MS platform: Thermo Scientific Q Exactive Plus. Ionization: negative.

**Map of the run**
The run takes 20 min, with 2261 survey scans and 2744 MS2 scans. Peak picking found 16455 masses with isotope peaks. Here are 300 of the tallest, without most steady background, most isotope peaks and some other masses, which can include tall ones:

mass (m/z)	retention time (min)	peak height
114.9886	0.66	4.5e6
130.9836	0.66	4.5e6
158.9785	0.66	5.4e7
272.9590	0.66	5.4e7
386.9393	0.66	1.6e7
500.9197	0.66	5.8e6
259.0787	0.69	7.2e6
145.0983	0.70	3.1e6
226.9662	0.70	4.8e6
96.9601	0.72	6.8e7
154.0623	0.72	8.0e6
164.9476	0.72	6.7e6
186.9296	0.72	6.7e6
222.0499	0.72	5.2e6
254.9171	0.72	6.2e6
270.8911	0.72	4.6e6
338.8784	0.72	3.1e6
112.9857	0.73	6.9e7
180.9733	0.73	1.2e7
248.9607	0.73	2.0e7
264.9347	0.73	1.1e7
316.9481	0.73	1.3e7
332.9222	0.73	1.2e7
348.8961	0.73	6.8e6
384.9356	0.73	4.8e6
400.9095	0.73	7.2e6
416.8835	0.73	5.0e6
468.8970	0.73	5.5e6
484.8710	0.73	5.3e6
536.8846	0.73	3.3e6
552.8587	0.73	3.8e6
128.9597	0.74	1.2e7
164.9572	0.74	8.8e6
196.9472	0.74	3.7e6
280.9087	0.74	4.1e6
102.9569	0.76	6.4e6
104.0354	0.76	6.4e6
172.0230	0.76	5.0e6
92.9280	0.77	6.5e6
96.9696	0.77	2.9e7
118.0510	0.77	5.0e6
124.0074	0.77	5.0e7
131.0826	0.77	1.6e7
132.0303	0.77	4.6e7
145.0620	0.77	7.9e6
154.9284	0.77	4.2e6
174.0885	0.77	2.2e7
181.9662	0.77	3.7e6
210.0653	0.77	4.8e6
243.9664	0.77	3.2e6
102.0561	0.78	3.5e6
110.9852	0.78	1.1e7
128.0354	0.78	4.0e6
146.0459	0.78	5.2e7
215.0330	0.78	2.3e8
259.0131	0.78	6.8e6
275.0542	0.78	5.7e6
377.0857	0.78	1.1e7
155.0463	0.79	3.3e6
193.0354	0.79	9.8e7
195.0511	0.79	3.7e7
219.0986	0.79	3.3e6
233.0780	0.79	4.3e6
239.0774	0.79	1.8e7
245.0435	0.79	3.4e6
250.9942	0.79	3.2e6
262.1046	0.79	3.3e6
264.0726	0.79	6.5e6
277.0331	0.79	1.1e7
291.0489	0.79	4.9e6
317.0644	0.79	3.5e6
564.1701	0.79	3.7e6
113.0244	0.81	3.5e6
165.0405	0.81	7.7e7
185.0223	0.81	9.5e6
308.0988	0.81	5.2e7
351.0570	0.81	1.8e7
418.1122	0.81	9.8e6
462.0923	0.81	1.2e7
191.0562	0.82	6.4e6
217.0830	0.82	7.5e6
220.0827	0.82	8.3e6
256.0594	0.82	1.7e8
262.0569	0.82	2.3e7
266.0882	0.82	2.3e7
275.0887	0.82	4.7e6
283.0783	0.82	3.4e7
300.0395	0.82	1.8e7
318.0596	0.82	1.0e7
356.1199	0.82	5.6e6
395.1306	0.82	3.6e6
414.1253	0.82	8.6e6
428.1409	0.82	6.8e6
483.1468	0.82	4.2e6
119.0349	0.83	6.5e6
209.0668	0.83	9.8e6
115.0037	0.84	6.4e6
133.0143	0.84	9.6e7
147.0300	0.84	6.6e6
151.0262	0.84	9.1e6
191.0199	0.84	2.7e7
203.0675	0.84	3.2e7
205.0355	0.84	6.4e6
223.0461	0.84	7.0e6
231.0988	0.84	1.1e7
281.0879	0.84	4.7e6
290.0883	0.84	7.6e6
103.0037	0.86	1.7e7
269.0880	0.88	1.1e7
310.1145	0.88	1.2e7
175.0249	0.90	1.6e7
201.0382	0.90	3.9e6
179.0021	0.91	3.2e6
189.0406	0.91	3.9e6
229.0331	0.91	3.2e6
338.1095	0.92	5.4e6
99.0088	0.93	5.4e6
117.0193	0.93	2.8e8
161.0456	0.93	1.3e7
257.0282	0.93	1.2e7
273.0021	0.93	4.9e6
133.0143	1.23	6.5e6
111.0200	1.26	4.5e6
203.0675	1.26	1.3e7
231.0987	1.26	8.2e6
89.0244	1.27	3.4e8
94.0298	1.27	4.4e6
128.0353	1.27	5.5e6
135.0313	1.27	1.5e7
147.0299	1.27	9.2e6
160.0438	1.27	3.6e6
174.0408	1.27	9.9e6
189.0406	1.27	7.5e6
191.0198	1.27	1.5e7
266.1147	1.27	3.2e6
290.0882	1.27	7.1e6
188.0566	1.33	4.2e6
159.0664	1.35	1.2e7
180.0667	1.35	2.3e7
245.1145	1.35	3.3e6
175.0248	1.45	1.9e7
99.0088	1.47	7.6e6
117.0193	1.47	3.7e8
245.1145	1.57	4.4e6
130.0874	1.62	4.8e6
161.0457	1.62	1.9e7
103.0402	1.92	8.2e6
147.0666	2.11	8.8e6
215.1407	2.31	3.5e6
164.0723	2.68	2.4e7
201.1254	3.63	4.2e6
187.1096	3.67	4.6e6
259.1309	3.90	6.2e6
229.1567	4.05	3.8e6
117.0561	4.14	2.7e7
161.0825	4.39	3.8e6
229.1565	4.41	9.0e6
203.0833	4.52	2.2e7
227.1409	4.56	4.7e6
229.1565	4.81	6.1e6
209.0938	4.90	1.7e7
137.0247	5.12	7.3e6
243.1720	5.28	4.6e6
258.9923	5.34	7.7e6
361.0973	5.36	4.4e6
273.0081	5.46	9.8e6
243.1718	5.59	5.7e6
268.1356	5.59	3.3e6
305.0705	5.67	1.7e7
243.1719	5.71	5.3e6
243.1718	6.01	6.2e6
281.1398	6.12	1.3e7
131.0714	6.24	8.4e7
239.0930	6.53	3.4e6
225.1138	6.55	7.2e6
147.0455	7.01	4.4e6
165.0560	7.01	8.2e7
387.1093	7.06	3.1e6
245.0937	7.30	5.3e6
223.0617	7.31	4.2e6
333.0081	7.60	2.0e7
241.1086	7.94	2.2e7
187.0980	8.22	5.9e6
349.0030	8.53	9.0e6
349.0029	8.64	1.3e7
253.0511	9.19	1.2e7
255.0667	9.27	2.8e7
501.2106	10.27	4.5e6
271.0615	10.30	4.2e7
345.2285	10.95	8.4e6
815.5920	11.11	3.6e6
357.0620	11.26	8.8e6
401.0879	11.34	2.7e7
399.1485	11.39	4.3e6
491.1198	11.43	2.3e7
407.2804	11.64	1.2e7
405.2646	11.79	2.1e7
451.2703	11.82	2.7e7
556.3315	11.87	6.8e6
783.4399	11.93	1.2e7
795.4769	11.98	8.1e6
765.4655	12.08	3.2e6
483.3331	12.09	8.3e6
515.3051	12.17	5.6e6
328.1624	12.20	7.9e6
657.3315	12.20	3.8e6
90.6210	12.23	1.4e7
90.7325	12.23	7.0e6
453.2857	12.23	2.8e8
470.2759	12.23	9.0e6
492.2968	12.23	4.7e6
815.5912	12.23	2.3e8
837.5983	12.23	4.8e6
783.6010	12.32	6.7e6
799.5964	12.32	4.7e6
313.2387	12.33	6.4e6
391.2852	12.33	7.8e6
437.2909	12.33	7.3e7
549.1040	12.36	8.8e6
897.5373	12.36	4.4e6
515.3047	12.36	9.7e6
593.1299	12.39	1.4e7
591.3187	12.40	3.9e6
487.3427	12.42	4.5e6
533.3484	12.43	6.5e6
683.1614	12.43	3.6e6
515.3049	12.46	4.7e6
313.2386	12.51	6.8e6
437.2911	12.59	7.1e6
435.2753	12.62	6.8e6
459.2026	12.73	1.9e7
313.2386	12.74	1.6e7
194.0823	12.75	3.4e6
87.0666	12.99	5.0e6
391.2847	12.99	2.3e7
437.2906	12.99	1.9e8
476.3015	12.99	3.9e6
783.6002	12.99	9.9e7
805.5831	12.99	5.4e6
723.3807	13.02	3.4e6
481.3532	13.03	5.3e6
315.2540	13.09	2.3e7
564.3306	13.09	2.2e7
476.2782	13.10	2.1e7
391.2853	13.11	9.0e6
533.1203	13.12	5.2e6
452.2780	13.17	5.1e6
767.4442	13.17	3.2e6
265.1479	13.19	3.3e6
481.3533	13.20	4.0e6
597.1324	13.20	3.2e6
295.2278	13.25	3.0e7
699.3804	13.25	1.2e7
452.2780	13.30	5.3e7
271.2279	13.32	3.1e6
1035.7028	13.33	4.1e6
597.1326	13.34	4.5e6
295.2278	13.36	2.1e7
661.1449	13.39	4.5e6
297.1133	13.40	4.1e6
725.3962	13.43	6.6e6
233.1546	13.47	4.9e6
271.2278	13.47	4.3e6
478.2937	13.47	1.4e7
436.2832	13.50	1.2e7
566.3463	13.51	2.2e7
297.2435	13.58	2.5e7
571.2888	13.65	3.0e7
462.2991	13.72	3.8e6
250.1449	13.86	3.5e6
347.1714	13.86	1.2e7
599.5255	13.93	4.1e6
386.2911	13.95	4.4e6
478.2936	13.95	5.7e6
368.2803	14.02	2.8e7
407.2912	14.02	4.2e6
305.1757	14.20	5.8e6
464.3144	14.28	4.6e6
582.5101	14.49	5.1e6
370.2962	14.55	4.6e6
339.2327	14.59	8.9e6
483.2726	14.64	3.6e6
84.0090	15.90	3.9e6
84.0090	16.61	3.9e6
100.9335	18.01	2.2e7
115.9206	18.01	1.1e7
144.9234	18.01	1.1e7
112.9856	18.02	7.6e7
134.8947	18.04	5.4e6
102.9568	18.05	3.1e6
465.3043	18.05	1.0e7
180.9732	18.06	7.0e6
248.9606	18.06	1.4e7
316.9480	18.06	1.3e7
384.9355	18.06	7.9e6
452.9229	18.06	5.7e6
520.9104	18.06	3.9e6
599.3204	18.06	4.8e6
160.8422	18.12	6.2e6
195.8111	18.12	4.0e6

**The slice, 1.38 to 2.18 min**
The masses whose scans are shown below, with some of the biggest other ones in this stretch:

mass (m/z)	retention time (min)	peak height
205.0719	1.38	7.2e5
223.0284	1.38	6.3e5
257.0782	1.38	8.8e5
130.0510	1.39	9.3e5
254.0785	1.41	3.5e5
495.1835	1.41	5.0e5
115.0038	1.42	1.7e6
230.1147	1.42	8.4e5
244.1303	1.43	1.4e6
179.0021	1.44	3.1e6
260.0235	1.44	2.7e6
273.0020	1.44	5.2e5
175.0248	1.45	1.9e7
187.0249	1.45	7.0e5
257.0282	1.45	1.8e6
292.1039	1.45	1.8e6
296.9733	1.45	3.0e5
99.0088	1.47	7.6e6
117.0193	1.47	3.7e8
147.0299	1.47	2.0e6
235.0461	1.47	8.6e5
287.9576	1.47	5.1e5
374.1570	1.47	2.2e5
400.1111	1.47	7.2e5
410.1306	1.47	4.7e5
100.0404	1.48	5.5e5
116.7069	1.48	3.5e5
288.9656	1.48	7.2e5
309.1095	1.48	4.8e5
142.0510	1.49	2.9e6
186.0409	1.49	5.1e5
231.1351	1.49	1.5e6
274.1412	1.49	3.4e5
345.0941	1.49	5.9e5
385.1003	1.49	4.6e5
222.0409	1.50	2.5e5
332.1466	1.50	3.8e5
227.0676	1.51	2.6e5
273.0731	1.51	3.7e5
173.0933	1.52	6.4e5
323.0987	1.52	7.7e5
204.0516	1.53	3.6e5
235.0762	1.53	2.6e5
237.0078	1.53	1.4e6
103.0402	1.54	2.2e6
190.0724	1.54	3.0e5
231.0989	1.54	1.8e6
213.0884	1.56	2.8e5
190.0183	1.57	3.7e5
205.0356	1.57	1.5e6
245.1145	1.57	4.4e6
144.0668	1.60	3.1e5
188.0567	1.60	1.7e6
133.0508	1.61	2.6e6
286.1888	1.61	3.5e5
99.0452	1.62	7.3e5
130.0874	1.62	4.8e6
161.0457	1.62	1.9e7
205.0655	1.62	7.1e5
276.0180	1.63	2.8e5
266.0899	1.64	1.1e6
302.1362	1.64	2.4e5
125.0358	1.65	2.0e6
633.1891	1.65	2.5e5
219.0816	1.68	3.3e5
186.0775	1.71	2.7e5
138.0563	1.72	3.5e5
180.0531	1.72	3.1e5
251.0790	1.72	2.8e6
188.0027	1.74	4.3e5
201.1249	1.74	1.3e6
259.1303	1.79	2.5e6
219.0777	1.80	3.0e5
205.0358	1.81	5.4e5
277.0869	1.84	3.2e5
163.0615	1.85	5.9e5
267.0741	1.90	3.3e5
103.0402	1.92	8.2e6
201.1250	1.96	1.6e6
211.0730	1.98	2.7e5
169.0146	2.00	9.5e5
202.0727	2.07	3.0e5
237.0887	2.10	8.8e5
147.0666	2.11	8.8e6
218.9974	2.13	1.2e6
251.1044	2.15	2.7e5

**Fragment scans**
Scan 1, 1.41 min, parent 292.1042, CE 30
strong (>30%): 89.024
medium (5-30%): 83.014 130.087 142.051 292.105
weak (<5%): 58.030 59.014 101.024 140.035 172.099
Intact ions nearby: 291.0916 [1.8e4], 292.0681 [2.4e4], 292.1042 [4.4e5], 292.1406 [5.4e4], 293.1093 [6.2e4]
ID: The ion is C11H18NO8-.
Peak formulas, by exact mass: m/z 292.105 C11H18NO8- precursor; m/z 142.051 C6H8NO3-; m/z 130.087 C6H12NO2-; m/z 89.024 C3H5O3-; m/z 83.014 C4H3O2-

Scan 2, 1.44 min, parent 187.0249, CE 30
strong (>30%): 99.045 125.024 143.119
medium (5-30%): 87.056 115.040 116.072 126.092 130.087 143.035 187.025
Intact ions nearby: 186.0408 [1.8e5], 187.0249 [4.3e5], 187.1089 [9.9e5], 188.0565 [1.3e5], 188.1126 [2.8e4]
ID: Ion C7H7O6-, likely [M-H]- of C7H8O6; structure open.
Peak formulas, by exact mass: m/z 187.025 C7H7O6- precursor; m/z 143.035 C6H7O4- (CO2 lost); m/z 125.024 C6H5O3- (CH2O3 lost); m/z 115.040 C5H7O3- (C2O3 lost); m/z 99.045 C5H7O2- (C2O4 lost)

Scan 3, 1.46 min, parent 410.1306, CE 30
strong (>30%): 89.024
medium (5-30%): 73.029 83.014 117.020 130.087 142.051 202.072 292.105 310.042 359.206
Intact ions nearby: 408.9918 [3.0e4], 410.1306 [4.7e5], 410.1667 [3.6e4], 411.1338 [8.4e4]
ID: Tentative composition C15H24NO12-.
Peak formulas, by exact mass: m/z 310.042 C9H12NO11-; m/z 292.105 C11H18NO8-; m/z 202.072 C8H12NO5-; m/z 142.051 C6H8NO3-; m/z 130.087 C6H12NO2-; m/z 117.020 C4H5O4-; m/z 89.024 C3H5O3-; m/z 83.014 C4H3O2-; m/z 73.029 C3H5O2-

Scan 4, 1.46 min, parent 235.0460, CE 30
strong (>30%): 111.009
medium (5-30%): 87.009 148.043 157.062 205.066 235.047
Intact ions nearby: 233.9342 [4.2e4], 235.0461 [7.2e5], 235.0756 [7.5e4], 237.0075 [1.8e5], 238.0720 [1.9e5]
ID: The ion is C8H11O8-. Class: Carboxylic acids and derivatives.
Peak formulas, by exact mass: m/z 235.047 C8H11O8- precursor; m/z 111.009 C5H3O3-; m/z 87.009 C3H3O3-

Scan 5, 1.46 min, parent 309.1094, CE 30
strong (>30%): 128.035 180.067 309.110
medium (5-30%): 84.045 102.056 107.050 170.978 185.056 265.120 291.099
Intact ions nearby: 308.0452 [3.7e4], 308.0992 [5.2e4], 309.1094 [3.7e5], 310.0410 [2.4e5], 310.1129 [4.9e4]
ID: The ion is C14H17N2O6-. Class: Carboxylic acids and derivatives.
Peak formulas, by exact mass: m/z 309.110 C14H17N2O6- precursor; m/z 291.099 C14H15N2O5- (H2O lost); m/z 265.120 C13H17N2O4- (CO2 lost); m/z 185.056 C7H9N2O4-; m/z 180.067 C9H10NO3-; m/z 128.035 C5H6NO3-; m/z 107.050 C7H7O-; m/z 102.056 C4H8NO2-; m/z 84.045 C4H6NO-

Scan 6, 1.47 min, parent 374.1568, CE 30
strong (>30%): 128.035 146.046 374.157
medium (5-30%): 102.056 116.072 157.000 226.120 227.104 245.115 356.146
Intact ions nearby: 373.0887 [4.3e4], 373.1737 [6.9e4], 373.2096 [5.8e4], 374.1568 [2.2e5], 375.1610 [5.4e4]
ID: Ion C15H24N3O8-, likely [M-H]- of C15H25N3O8; structure open. Class: Carboxylic acids and derivatives.
Peak formulas, by exact mass: m/z 374.157 C15H24N3O8- precursor; m/z 356.146 C15H22N3O7- (H2O lost); m/z 245.115 C10H17N2O5-; m/z 227.104 C10H15N2O4-; m/z 226.120 C10H16N3O3-; m/z 146.046 C5H8NO4-; m/z 128.035 C5H6NO3-; m/z 116.072 C5H10NO2-; m/z 102.056 C4H8NO2-

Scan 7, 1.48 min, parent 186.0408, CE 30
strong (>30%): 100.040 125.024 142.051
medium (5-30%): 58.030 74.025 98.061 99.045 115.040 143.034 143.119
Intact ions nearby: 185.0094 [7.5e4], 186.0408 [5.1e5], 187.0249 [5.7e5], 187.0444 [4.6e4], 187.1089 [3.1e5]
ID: Ion C7H8NO5-, likely [M-H]- of C7H9NO5; structure open.
Peak formulas, by exact mass: m/z 143.034 C6H7O4- (HNCO lost); m/z 142.051 C6H8NO3- (CO2 lost); m/z 125.024 C6H5O3- (CH3NO2 lost); m/z 115.040 C5H7O3- (C2HNO2 lost); m/z 100.040 C4H6NO2- (C3H2O3 lost); m/z 99.045 C5H7O2- (C2HNO3 lost); m/z 98.061 C5H8NO- (C2O4 lost); m/z 74.025 C2H4NO2-; m/z 58.030 C2H4NO-
Chance of each structure for C7H9NO5 [M-H]-: 2-acetamidopent-2-enedioic acid, CC(=O)NC(=CCC(=O)O)C(=O)O, p=18%; Macpca, O=C(O)CC(=O)NC1(C(=O)O)CC1, p=15%; none of these, p=67%

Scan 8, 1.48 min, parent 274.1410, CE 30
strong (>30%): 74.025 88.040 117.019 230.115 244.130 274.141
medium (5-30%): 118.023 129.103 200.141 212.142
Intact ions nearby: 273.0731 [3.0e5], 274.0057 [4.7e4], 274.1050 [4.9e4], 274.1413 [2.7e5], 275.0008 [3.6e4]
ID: Ion C11H20N3O5-, likely [M-H]- of C11H21N3O5; structure open. Class: Carboxylic acids and derivatives.
Peak formulas, by exact mass: m/z 274.141 C11H20N3O5- precursor; m/z 244.130 C10H18N3O4- (CH2O lost); m/z 230.115 C9H16N3O4- (C2H4O lost); m/z 212.142 C10H18N3O2- (CH2O3 lost); m/z 200.141 C9H18N3O2- (C2H2O3 lost); m/z 129.103 C6H13N2O-; m/z 117.019 C4H5O4-; m/z 88.040 C3H6NO2-; m/z 74.025 C2H4NO2-
Chance of each structure for C11H21N3O5 [M-H]-: Gly-Val-Thr, CC(C)C(NC(=O)CN)C(=O)NC(C(=O)O)C(C)O, p=50%; none of these, p=50%

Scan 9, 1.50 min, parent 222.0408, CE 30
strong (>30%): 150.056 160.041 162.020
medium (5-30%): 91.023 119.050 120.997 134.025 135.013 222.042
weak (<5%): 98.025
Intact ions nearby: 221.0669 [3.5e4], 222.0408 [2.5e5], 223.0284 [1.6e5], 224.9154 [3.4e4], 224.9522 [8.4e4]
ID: The ion is C10H8NO5-.
Peak formulas, by exact mass: m/z 222.042 C10H8NO5- precursor; m/z 160.041 C9H6NO2- (CH2O3 lost); m/z 150.056 C8H8NO2- (C2O3 lost); m/z 134.025 C7H4NO2- (C3H4O3 lost); m/z 119.050 C8H7O-; m/z 98.025 C4H4NO2-

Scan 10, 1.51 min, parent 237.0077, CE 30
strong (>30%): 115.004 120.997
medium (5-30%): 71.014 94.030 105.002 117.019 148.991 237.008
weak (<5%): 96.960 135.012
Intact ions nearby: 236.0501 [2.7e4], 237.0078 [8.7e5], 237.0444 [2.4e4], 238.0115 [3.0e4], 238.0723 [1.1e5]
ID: The ion is C7H9O7S-.
Peak formulas, by exact mass: m/z 237.008 C7H9O7S- precursor; m/z 148.991 C4H5O4S- (C3H4O3 lost); m/z 120.997 C3H5O3S-; m/z 117.019 C4H5O4-; m/z 115.004 C4H3O4-; m/z 105.002 C3H5O2S-; m/z 71.014 C3H3O2-

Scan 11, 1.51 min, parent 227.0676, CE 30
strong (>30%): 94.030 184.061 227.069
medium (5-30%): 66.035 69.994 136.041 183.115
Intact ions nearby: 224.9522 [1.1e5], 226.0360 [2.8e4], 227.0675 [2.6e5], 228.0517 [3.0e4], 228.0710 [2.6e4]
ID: The ion is C9H11N2O5-. Class: Pyrimidine nucleosides.
Peak formulas, by exact mass: m/z 227.069 C9H11N2O5- precursor; m/z 184.061 C8H10NO4- (HNCO lost); m/z 136.041 C7H6NO2- (C2H5NO3 lost); m/z 94.030 C5H4NO-; m/z 69.994 C2NO2-; m/z 66.035 C4H4N-

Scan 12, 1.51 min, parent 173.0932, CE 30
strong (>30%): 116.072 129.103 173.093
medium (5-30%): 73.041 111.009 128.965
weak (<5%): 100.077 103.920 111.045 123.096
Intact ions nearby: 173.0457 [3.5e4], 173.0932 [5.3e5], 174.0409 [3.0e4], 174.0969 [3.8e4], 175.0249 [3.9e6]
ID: The ion is C7H13N2O3-. Class: Carboxylic acids and derivatives.
Peak formulas, by exact mass: m/z 173.093 C7H13N2O3- precursor; m/z 129.103 C6H13N2O- (CO2 lost); m/z 116.072 C5H10NO2- (C2H3NO lost); m/z 111.045 C6H7O2- (CH6N2O lost); m/z 100.077 C5H10NO- (C2H3NO2 lost); m/z 73.041 C2H5N2O-

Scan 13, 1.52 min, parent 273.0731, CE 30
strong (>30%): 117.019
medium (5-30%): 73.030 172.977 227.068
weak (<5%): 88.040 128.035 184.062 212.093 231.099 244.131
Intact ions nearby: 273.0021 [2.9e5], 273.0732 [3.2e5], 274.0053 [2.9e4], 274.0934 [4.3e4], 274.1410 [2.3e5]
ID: The ion is C10H13N2O7-.
Peak formulas, by exact mass: m/z 227.068 C9H11N2O5- (CH2O2 lost); m/z 184.062 C8H10NO4- (C2H3NO3 lost); m/z 117.019 C4H5O4-; m/z 88.040 C3H6NO2-; m/z 73.030 C3H5O2-

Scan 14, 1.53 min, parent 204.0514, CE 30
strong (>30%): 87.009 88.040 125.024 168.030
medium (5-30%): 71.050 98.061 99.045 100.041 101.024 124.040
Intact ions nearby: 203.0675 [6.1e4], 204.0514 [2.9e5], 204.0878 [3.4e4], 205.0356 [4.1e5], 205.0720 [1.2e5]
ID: Ion C7H10NO6-, likely [M-H]- of C7H11NO6; structure open. Class: Carboxylic acids and derivatives.
Peak formulas, by exact mass: m/z 168.030 C7H6NO4- (2 H2O lost); m/z 125.024 C6H5O3- (CH5NO3 lost); m/z 124.040 C6H6NO2- (CH4O4 lost); m/z 101.024 C4H5O3-; m/z 100.041 C4H6NO2-; m/z 99.045 C5H7O2-; m/z 98.061 C5H8NO-; m/z 88.040 C3H6NO2-; m/z 87.009 C3H3O3-; m/z 71.050 C4H7O-
Chance of each structure for C7H11NO6 [M-H]-: 4-[[(1S)-1-carboxyethyl]amino]-3-hydroxy-4-oxobutanoic acid, CC(NC(=O)C(O)CC(=O)O)C(=O)O, p=44%; 2-(1-amino-1-oxopropan-2-yl)-2-hydroxybutanedioic acid, CC(C(N)=O)C(O)(CC(=O)O)C(=O)O, p=24%; none of these, p=32%

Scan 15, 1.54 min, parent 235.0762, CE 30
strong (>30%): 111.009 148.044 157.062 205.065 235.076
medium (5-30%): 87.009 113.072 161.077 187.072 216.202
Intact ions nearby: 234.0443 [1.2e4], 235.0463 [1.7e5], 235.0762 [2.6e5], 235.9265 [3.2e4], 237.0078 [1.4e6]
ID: Tentatively Serylmethionine, CSCCC(NC(=O)C(N)CO)C(=O)O or a related isomer (C8H16N2O4S, [M-H]-). Class: Carboxylic acids and derivatives.
Peak formulas, by exact mass: m/z 235.076 C8H15N2O4S- precursor; m/z 205.065 C7H13N2O3S- (CH2O lost); m/z 187.072 C7H11N2O4- (CH4S lost); m/z 157.062 C6H9N2O3- (C2H6OS lost); m/z 148.044 C5H10NO2S- (C3H5NO2 lost); m/z 113.072 C5H9N2O-; m/z 111.009 C5H3O3-; m/z 87.009 C3H3O3-

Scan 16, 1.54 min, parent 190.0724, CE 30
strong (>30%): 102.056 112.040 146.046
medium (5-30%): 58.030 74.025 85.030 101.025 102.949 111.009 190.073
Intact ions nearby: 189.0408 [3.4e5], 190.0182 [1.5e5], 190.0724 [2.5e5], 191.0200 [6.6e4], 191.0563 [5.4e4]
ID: The ion is C7H12NO5-. Class: Carboxylic acids and derivatives.
Peak formulas, by exact mass: m/z 190.073 C7H12NO5- precursor; m/z 146.046 C5H8NO4- (C2H4O lost); m/z 112.040 C5H6NO2- (C2H6O3 lost); m/z 111.009 C5H3O3-; m/z 102.056 C4H8NO2- (C3H4O3 lost); m/z 101.025 C4H5O3- (C3H7NO2 lost); m/z 85.030 C4H5O2-; m/z 74.025 C2H4NO2-; m/z 58.030 C2H4NO-

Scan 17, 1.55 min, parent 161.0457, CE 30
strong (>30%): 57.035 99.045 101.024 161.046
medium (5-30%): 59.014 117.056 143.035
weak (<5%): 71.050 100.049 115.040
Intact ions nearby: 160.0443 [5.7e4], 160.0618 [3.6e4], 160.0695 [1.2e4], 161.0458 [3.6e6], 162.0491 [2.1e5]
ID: Meglutol, C6H10O5, [M-H]-, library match (level 2). SMILES CC(O)(CC(=O)O)CC(=O)O. Compound class: Lipids and lipid-like molecules / Fatty Acyls.
Peak formulas, by exact mass: m/z 161.046 C6H9O5- precursor; m/z 117.056 C5H9O3- (CO2 lost); m/z 101.024 C4H5O3- (*C(C)(O)CC(=O)O); m/z 99.045 C5H7O2- (CH2O3 lost); m/z 59.014 C2H3O2- acetate or sugar cross-ring ion; m/z 57.035 C3H5O-

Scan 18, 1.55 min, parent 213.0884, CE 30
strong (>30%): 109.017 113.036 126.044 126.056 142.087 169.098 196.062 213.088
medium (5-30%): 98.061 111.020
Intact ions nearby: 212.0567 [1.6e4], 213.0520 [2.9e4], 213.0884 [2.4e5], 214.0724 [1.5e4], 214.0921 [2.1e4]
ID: The ion is C9H13N2O4-. Class: Carboxylic acids and derivatives.
Peak formulas, by exact mass: m/z 213.088 C9H13N2O4- precursor; m/z 196.062 C9H10NO4- (NH3 lost); m/z 169.098 C8H13N2O2- (CO2 lost); m/z 142.087 C7H12NO2- (C2HNO2 lost); m/z 126.056 C6H8NO2- (C3H5NO2 lost); m/z 126.044 C5H6N2O2-•; m/z 113.036 C4H5N2O2-; m/z 111.020 C4H3N2O2-; m/z 109.017 C5H3NO2-•; m/z 98.061 C5H8NO-

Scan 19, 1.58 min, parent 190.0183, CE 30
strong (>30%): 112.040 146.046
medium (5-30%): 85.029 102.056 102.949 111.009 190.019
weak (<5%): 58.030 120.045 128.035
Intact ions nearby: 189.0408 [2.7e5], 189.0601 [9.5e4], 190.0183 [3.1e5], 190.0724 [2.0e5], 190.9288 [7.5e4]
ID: Ion C6H8NO4S-, likely [M-H]- of C6H9NO4S; structure open. Class: Carboxylic acids and derivatives.
Peak formulas, by exact mass: m/z 190.019 C6H8NO4S- precursor; m/z 146.046 C5H8NO4- (CS lost); m/z 128.035 C5H6NO3- (CH2OS lost); m/z 112.040 C5H6NO2- (CH2O2S lost); m/z 111.009 C5H3O3- (CH5NOS lost); m/z 102.056 C4H8NO2- (C2O2S lost); m/z 85.029 C4H5O2-
Chance of each structure for C6H9NO4S [M-H]-: 2-methyl-1,3-thiazolidine-2,4-dicarboxylic acid, CC1(C(=O)O)NC(C(=O)O)CS1, p=14%; 2-(2-oxopropanoylamino)-3-sulfanylpropanoic acid, CC(=O)C(=O)NC(CS)C(=O)O (in silico), p=11%; none of these, p=75%

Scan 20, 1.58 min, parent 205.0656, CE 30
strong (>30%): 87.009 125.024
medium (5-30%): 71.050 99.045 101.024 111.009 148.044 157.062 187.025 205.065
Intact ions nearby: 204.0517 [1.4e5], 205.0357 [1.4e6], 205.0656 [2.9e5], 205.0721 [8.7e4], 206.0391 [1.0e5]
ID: The ion is C7H13N2O3S-. Class: Carboxylic acids and derivatives.
Peak formulas, by exact mass: m/z 205.065 C7H13N2O3S- precursor; m/z 157.062 C6H9N2O3- (CH4S lost); m/z 148.044 C5H10NO2S- (C2H3NO lost); m/z 125.024 C6H5O3-; m/z 111.009 C5H3O3-; m/z 101.024 C4H5O3-; m/z 99.045 C5H7O2-; m/z 87.009 C3H3O3-; m/z 71.050 C4H7O-

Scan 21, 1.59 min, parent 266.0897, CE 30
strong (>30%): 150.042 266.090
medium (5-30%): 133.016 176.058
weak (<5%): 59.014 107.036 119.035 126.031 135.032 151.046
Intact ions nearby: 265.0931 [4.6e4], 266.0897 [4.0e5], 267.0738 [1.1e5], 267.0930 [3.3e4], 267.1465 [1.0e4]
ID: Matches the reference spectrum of 2'-Deoxyguanosine. Formula C10H13N5O4, ion [M-H]-, structure N=c1nc(O)c2ncn(C3CC(O)C(CO)O3)c2[nH]1.
Peak formulas, by exact mass: m/z 266.090 C10H12N5O4- precursor; m/z 176.058 C7H6N5O- (C3H6O3 lost); m/z 150.042 C5H4N5O- (*n1cnc2c(O)nc(=N)[nH]c21); m/z 107.036 C4H3N4-; m/z 59.014 C2H3O2-

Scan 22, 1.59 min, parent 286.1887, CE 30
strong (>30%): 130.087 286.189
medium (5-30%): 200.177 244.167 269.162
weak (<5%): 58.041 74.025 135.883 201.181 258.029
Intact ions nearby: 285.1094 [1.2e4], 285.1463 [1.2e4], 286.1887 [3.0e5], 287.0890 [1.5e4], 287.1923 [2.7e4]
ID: Ion C12H24N5O3-, likely [M-H]- of C12H25N5O3; structure open. Class: Carboxylic acids and derivatives.
Peak formulas, by exact mass: m/z 286.189 C12H24N5O3- precursor; m/z 269.162 C12H21N4O3- (NH3 lost); m/z 244.167 C11H22N3O3- (CH2N2 lost); m/z 200.177 C10H22N3O- (C2H2N2O2 lost); m/z 130.087 C6H12NO2-; m/z 74.025 C2H4NO2-
Chance of each structure for C12H25N5O3 [M-H]-: Arginylleucine, CC(C)CC(NC(=O)C(N)CCCNC(=N)N)C(=O)O, p=28%; CCC(C)C(NC(=O)C(N)CCCN=C(N)N)C(=O)O, p=14%; none of these, p=58%

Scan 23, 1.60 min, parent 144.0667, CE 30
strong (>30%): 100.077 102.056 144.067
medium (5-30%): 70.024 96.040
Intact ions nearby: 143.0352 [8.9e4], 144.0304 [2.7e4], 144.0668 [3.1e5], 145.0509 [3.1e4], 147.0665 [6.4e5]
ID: The ion is C6H10NO3-. May be an in-source fragment.
Peak formulas, by exact mass: m/z 144.067 C6H10NO3- precursor; m/z 102.056 C4H8NO2- (C2H2O lost); m/z 100.077 C5H10NO- (CO2 lost)

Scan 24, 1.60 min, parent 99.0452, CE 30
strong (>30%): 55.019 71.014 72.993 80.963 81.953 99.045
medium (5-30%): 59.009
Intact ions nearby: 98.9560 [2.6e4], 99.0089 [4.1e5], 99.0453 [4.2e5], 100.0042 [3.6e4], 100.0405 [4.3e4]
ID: Appears at about the same time as scan 17, which has this ion among its fragments, so it may be a piece broken off in the ion source. Without that clue: Ion C5H7O2-, likely [M-H]- of C5H8O2; structure open.
Peak formulas, by exact mass: m/z 99.045 C5H7O2- precursor; m/z 71.014 C3H3O2- (C2H4 lost); m/z 55.019 C3H3O- (C2H4O lost)
Chance of each structure for C5H8O2 [M-H]-: 3,3-Dimethylacrylic acid, CC(C)=CC(=O)O, p=37%; pent-2-enoic acid, CCC=CC(=O)O, p=7%; 2-hydroxy-3-methylbut-1-en-1-one, CC(C)C(O)=C=O, p=5%; none of these, p=51%

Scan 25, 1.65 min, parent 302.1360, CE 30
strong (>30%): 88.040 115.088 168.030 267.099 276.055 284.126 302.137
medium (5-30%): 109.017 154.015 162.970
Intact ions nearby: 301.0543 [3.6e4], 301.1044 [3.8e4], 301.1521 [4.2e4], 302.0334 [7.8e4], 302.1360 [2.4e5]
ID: Ion C12H20N3O6-, likely [M-H]- of C12H21N3O6; structure open. Class: Polypeptides.
Peak formulas, by exact mass: m/z 302.137 C12H20N3O6- precursor; m/z 284.126 C12H18N3O5- (H2O lost); m/z 267.099 C12H15N2O5- (H2O + NH3 lost); m/z 168.030 C7H6NO4-; m/z 154.015 C6H4NO4-; m/z 115.088 C5H11N2O-; m/z 109.017 C5H3NO2-•; m/z 88.040 C3H6NO2-
Chance of each structure for C12H21N3O6 [M-H]-: Val-Asp-Ala, CC(NC(=O)C(CC(=O)O)NC(=O)C(N)C(C)C)C(=O)O, p=18%; none of these, p=82%

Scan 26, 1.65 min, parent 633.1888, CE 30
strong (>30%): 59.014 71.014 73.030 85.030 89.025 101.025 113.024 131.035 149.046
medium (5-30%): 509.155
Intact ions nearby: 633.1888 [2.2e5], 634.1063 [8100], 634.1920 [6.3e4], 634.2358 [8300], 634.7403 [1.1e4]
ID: Tentative composition C23H37O20-. Class: Organooxygen compounds.
Peak formulas, by exact mass: m/z 149.046 C5H9O5-; m/z 131.035 C5H7O4-; m/z 113.024 C5H5O3-; m/z 101.025 C4H5O3-; m/z 89.025 C3H5O3-; m/z 85.030 C4H5O2-; m/z 73.030 C3H5O2-; m/z 71.014 C3H3O2-; m/z 59.014 C2H3O2-
Chance of each structure for C22H36O18 [M+HCOO]-: CC(=O)OCC1OC(OC2C(OC3OCC(O)C(O)C3O)COC(OC3COC(O)C(O)C3O)C2O)C(O)C1O (in silico), p=8%; CC(=O)OCC1OC(OC2C(OCC3OC(OCC4OC(O)C(O)C4O)C(O)C3O)OC(CO)C2O)C(O)C1O (in silico), p=4%; none of these, p=88%

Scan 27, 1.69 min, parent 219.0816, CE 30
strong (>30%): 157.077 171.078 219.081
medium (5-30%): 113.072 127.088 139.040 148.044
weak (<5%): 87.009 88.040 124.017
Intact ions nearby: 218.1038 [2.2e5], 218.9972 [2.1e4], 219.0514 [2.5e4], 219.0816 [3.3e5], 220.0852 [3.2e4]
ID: Ion C8H15N2O3S-, likely [M-H]- of C8H16N2O3S; structure open. Class: Carboxylic acids and derivatives.
Peak formulas, by exact mass: m/z 219.081 C8H15N2O3S- precursor; m/z 171.078 C7H11N2O3- (CH4S lost); m/z 148.044 C5H10NO2S- (C3H5NO lost); m/z 139.040 C7H7O3-; m/z 127.088 C6H11N2O- (C2H4O2S lost); m/z 113.072 C5H9N2O-; m/z 88.040 C3H6NO2-; m/z 87.009 C3H3O3-
Chance of each structure for C8H16N2O3S [M-H]-: Alanyl-methionine, CSCCC(NC(=O)C(C)N)C(=O)O, p=46%; 2-(ethylcarbamoylamino)-4-methylsulfanylbutanoic acid, CCNC(=O)NC(CCSC)C(=O)O, p=9%; none of these, p=45%

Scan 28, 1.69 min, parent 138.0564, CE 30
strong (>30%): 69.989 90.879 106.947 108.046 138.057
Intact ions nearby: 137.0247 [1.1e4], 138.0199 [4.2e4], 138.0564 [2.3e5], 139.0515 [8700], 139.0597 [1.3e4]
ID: Tentative composition C7H8NO2-. Some main peaks are unassigned, so the spectrum may be mixed.

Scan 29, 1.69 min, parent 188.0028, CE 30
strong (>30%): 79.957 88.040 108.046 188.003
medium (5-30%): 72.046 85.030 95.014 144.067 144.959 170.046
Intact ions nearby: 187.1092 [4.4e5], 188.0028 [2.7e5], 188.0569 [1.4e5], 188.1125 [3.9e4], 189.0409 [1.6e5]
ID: Ion C6H6NO4S-, likely [M-H]- of C6H7NO4S; structure open.
Peak formulas, by exact mass: m/z 188.003 C6H6NO4S- precursor; m/z 144.959 C4HO4S- (C2H5N lost); m/z 108.046 C6H6NO- (SO3 lost); m/z 95.014 C5H3O2- (CH3NO2S lost); m/z 88.040 C3H6NO2- (C3O2S lost); m/z 85.030 C4H5O2-; m/z 72.046 C3H6NO-
Chance of each structure for C6H7NO4S [M-H]-: 2-aminophenol-4-sulfonic acid, Nc1cc(S(=O)(=O)O)ccc1O, p=12%; 3-hydroxy-4-iminocyclohexa-1,5-diene-1-sulfonic acid, N=C1C=CC(S(=O)(=O)O)=CC1O, p=5%; Cc1ccc(OS(=O)(=O)O)cn1 (in silico), p=4%; none of these, p=79%

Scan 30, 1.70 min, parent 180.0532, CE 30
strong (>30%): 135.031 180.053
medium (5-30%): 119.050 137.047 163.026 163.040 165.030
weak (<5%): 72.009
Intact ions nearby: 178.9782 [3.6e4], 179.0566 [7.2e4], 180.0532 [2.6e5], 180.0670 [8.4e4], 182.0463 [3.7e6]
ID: Ion C6H6N5O2-, likely [M-H]- of C6H7N5O2; structure open. Class: Imidazopyrimidines.
Peak formulas, by exact mass: m/z 180.053 C6H6N5O2- precursor; m/z 137.047 C5H5N4O- (HNCO lost); m/z 135.031 C5H3N4O- (CH3NO lost); m/z 72.009 C2H2NO2-
Chance of each structure for C6H7N5O2 [M-H]-: 2-imino-7-methyl-3H-purine-6,8-diol, Cn1c(=O)[nH]c2[nH]c(N)nc(=O)c21, p=22%; 2-amino-9-methyl-1,7-dihydropurine-6,8-dione, Cn1c(=O)[nH]c2c(=O)[nH]c(N)nc21, p=19%; 2-amino-3-methyl-7,9-dihydropurine-6,8-dione, Cn1c(N)nc(=O)c2[nH]c(=O)[nH]c21, p=8%; Cn1c(=O)[nH]c2c(N)[nH]c(=O)nc21, p=8%; 2-amino-4a,5,7,8-tetrahydropteridine-4,6-dione, NC1=NC(=O)C2NC(=O)CNC2=N1, p=4%; none of these, p=39%

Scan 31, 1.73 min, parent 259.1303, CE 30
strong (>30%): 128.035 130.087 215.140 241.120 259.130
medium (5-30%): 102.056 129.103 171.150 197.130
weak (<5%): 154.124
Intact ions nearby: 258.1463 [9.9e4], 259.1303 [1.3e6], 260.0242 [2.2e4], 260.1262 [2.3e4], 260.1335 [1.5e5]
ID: Tentatively Leu-Glu, CC(C)CC(N)C(=O)NC(CCC(=O)O)C(=O)O or a related isomer (C11H20N2O5, [M-H]-).
Peak formulas, by exact mass: m/z 259.130 C11H19N2O5- precursor; m/z 241.120 C11H17N2O4- (H2O lost); m/z 215.140 C10H19N2O3- (CO2 lost); m/z 197.130 C10H17N2O2- (CH2O3 lost); m/z 171.150 C9H19N2O- (C2O4 lost); m/z 154.124 C9H16NO-; m/z 130.087 C6H12NO2-; m/z 129.103 C6H13N2O-; m/z 128.035 C5H6NO3-; m/z 102.056 C4H8NO2-
Chance of each structure for C11H20N2O5 [M-H]-: Leu-Glu, CC(C)CC(N)C(=O)NC(CCC(=O)O)C(=O)O, p=10%; Isoleucylglutamate, CCC(C)C(N)C(=O)NC(CCC(=O)O)C(=O)O, p=7%; none of these, p=83%

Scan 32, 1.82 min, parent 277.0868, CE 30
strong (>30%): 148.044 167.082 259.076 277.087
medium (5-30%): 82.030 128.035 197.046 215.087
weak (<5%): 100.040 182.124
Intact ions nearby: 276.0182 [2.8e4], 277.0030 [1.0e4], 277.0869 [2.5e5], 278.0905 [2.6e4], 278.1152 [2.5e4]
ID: Likely gamma-Glutamylmethionine, CSCCC(NC(=O)CCC(N)C(=O)O)C(=O)O or a close isomer (C10H18N2O5S, [M-H]-). Class: Carboxylic acids and derivatives.
Peak formulas, by exact mass: m/z 277.087 C10H17N2O5S- precursor; m/z 259.076 C10H15N2O4S- (H2O lost); m/z 215.087 C9H15N2O2S- (CH2O3 lost); m/z 197.046 C9H9O5-; m/z 167.082 C8H11N2O2-; m/z 148.044 C5H10NO2S-; m/z 128.035 C5H6NO3-; m/z 100.040 C4H6NO2-; m/z 82.030 C4H4NO-

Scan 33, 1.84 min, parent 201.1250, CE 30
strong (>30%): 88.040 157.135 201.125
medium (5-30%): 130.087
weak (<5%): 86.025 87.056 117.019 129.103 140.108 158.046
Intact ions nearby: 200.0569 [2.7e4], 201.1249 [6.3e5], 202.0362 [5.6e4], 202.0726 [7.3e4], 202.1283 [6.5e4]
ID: Ion C9H17N2O3-, likely [M-H]- of C9H18N2O3; structure open. Class: Carboxylic acids and derivatives.
Peak formulas, by exact mass: m/z 201.125 C9H17N2O3- precursor; m/z 157.135 C8H17N2O- (CO2 lost); m/z 140.108 C8H14NO- (CH3NO2 lost); m/z 130.087 C6H12NO2- (C3H5NO lost); m/z 129.103 C6H13N2O- (C3H4O2 lost); m/z 88.040 C3H6NO2-; m/z 87.056 C3H7N2O-; m/z 86.025 C3H4NO2-

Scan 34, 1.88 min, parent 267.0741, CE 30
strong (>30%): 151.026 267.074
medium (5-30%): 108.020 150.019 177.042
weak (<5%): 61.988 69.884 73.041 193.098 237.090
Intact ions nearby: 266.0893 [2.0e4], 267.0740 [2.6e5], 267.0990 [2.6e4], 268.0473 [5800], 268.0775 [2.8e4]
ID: Ion C10H11N4O5-, likely [M-H]- of C10H12N4O5; structure open.
Peak formulas, by exact mass: m/z 267.074 C10H11N4O5- precursor; m/z 177.042 C7H5N4O2- (C3H6O3 lost); m/z 151.026 C5H3N4O2-; m/z 108.020 C4H2N3O-; m/z 73.041 C2H5N2O-
Chance of each structure for C10H12N4O5 [M-H]-: O=c1[nH]c(=O)c2ncn(C3CC(O)C(CO)O3)c2[nH]1, p=14%; xanthosine, O=c1nc(O)c2c(ncn2C2CC(O)C(CO)O2)[nH]1, p=11%; O=c1[nH]c2ncn(C3CC(O)C(CO)O3)c(=O)c2[nH]1, p=4%; none of these, p=71%

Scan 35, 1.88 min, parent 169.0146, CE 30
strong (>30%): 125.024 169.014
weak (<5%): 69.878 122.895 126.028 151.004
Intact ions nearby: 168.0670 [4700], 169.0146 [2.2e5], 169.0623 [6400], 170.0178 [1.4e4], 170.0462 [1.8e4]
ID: Ion C7H5O5-, likely [M-H]- of C7H6O5; structure open.
Peak formulas, by exact mass: m/z 169.014 C7H5O5- precursor; m/z 125.024 C6H5O3- (CO2 lost)
Chance of each structure for C7H6O5 [M-H]-: 3,4-dihydroxy-5-oxocyclohexa-1,3-diene-1-carboxylic acid, O=C(O)C1=CC(O)=C(O)C(=O)C1, p=13%; Phloroglucinol carboxylic acid, O=C(O)c1c(O)cc(O)cc1O, p=3%; none of these, p=84%

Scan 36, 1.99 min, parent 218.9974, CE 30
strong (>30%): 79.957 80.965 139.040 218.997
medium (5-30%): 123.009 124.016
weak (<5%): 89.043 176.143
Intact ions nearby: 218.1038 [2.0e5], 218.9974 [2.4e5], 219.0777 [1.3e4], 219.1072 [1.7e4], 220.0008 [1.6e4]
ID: Ion C7H7O6S-, likely [M-H]- of C7H8O6S; structure open. Class: Organic sulfuric acids and derivatives.
Peak formulas, by exact mass: m/z 218.997 C7H7O6S- precursor; m/z 139.040 C7H7O3- (SO3 lost); m/z 124.016 C6H4O3-•; m/z 80.965 HO3S-
Chance of each structure for C7H8O6S [M-H]-: (4-hydroxy-2-methoxyphenyl) hydrogen sulfate, COc1cc(O)ccc1OS(=O)(=O)O, p=14%; COc1cc(OS(=O)(=O)O)ccc1O (in silico), p=9%; none of these, p=77%

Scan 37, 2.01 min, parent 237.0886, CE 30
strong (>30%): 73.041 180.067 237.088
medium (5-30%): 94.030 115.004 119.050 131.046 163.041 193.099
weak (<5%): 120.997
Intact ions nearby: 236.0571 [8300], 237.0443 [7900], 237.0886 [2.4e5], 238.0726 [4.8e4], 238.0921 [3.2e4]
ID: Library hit: Gly-Tyr; C11H14N2O4; [M-H]-; NCC(=O)NC(Cc1ccc(O)cc1)C(=O)O. Belongs to Organic acids and derivatives / Carboxylic acids and derivatives.
Peak formulas, by exact mass: m/z 237.088 C11H13N2O4- precursor; m/z 180.067 C9H10NO3- (*NC(Cc1ccc(O)cc1)C(=O)O); m/z 163.041 C9H7O3- (*C(Cc1ccc(O)cc1)C(=O)O); m/z 131.046 C4H7N2O3- (*C(NC(=O)CN)C(=O)O); m/z 119.050 C8H7O-; m/z 73.041 C2H5N2O-

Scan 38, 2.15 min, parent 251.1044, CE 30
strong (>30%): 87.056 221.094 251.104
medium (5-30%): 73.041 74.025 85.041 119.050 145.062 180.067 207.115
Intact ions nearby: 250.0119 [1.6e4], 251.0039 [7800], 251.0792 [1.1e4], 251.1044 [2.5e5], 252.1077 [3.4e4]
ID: Ion C12H15N2O4-, likely [M-H]- of C12H16N2O4; structure open.
Peak formulas, by exact mass: m/z 251.104 C12H15N2O4- precursor; m/z 221.094 C11H13N2O3- (CH2O lost); m/z 207.115 C11H15N2O2- (CO2 lost); m/z 180.067 C9H10NO3- (C3H5NO lost); m/z 145.062 C5H9N2O3-; m/z 119.050 C8H7O-; m/z 87.056 C3H7N2O-; m/z 85.041 C3H5N2O-; m/z 74.025 C2H4NO2-; m/z 73.041 C2H5N2O-
Chance of each structure for C12H16N2O4 [M-H]-: CC(N)C(=O)NC(Cc1ccc(O)cc1)C(=O)O, p=48%; H-Phe-Ser-OH, NC(Cc1ccccc1)C(=O)NC(CO)C(=O)O, p=7%; none of these, p=45%

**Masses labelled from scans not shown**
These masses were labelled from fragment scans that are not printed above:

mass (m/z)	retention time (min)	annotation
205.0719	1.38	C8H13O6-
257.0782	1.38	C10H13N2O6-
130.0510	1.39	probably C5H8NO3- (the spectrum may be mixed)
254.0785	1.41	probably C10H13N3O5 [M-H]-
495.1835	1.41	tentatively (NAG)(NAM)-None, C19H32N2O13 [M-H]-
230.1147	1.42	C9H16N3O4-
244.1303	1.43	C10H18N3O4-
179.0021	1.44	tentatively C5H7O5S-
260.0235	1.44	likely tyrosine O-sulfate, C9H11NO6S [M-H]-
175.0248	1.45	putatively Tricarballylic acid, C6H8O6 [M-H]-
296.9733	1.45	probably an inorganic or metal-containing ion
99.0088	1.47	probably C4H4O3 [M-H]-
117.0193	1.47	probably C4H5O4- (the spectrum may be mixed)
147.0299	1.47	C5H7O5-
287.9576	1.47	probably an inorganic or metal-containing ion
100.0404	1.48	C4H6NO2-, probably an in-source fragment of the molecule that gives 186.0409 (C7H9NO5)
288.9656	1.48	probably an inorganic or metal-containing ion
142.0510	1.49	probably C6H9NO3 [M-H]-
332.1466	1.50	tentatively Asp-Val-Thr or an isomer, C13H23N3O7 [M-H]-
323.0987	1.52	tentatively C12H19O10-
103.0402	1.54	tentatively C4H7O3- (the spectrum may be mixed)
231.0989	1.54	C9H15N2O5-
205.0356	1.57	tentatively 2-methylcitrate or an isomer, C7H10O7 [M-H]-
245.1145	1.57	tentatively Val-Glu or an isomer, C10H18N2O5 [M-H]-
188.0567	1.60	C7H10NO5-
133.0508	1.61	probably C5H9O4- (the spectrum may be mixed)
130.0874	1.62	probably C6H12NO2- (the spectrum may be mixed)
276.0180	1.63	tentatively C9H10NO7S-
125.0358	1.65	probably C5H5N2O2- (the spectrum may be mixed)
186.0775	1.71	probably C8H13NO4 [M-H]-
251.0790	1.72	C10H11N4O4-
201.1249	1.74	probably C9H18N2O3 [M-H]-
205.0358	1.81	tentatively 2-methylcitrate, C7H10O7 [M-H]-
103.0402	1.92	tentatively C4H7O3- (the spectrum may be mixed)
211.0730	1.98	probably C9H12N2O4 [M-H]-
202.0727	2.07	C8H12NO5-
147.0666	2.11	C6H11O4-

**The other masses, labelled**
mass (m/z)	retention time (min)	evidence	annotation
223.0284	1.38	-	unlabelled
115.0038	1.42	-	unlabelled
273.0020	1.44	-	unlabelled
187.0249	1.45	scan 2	probably C7H8O6 [M-H]-
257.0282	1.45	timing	probably [M-H+CH3COONa]- of the molecule that gives 175.0248 (putatively Tricarballylic acid)
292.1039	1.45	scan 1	C11H18NO8-
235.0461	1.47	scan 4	C8H11O8-
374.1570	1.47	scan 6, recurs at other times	probably C15H25N3O8 [M-H]- (perhaps background, or a peak's tail)
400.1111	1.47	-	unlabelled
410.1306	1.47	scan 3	tentatively C15H24NO12-
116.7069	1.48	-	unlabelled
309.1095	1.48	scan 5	C14H17N2O6-
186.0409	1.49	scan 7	probably C7H9NO5 [M-H]-
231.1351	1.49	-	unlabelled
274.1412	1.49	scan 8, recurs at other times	probably C11H21N3O5 [M-H]- (perhaps background, or a peak's tail)
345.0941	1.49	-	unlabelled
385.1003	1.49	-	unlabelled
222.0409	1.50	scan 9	C10H8NO5-
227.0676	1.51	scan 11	C9H11N2O5-
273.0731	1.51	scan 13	C10H13N2O7-
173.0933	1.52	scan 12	C7H13N2O3-
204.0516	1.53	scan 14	probably C7H11NO6 [M-H]-
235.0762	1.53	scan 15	tentatively Serylmethionine or an isomer, C8H16N2O4S [M-H]-
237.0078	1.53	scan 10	C7H9O7S-
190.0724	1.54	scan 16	C7H12NO5-
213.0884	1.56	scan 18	C9H13N2O4-
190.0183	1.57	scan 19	probably C6H9NO4S [M-H]-
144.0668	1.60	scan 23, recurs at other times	C6H10NO3- (perhaps background, or a peak's tail)
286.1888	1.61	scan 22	probably C12H25N5O3 [M-H]-
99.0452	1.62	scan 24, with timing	C5H7O2-, probably an in-source fragment of the molecule that gives 161.0457 (putatively Meglutol)
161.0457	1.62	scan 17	putatively Meglutol, C6H10O5 [M-H]-
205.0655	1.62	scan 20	C7H13N2O3S-
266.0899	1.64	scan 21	putatively 2'-Deoxyguanosine, C10H13N5O4 [M-H]-
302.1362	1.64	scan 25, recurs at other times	probably C12H21N3O6 [M-H]- (perhaps background, or a peak's tail)
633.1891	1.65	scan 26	tentatively C23H37O20-
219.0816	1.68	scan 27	probably C8H16N2O3S [M-H]-
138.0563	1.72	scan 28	tentatively C7H8NO2- (the spectrum may be mixed)
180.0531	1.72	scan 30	probably C6H7N5O2 [M-H]-
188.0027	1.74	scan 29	probably C6H7NO4S [M-H]-
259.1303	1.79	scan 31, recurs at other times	tentatively Leu-Glu or an isomer, C11H20N2O5 [M-H]- (perhaps background, or a peak's tail)
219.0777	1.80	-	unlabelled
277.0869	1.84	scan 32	likely gamma-Glutamylmethionine or an isomer, C10H18N2O5S [M-H]-
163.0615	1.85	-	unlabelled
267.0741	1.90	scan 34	probably C10H12N4O5 [M-H]-
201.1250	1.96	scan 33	probably C9H18N2O3 [M-H]-
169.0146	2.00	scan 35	probably C7H6O5 [M-H]-
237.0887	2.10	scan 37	putatively Gly-Tyr, C11H14N2O4 [M-H]-
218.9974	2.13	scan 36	probably C7H8O6S [M-H]-
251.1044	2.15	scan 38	probably C12H16N2O4 [M-H]-

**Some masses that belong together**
- At 1.45 min, 2 masses probably come from one molecule, putatively Tricarballylic acid (C6H8O6): 175.0248 [M-H]- and 257.0282 [M-H+CH3COONa]-.
- At 1.49 min, 2 masses probably come from one molecule, C7H9NO5: 186.0409 [M-H]- and 100.0404 fragment.
- At 1.62 min, 2 masses probably come from one molecule, putatively Meglutol (C6H10O5): 161.0457 [M-H]- and 99.0452 fragment.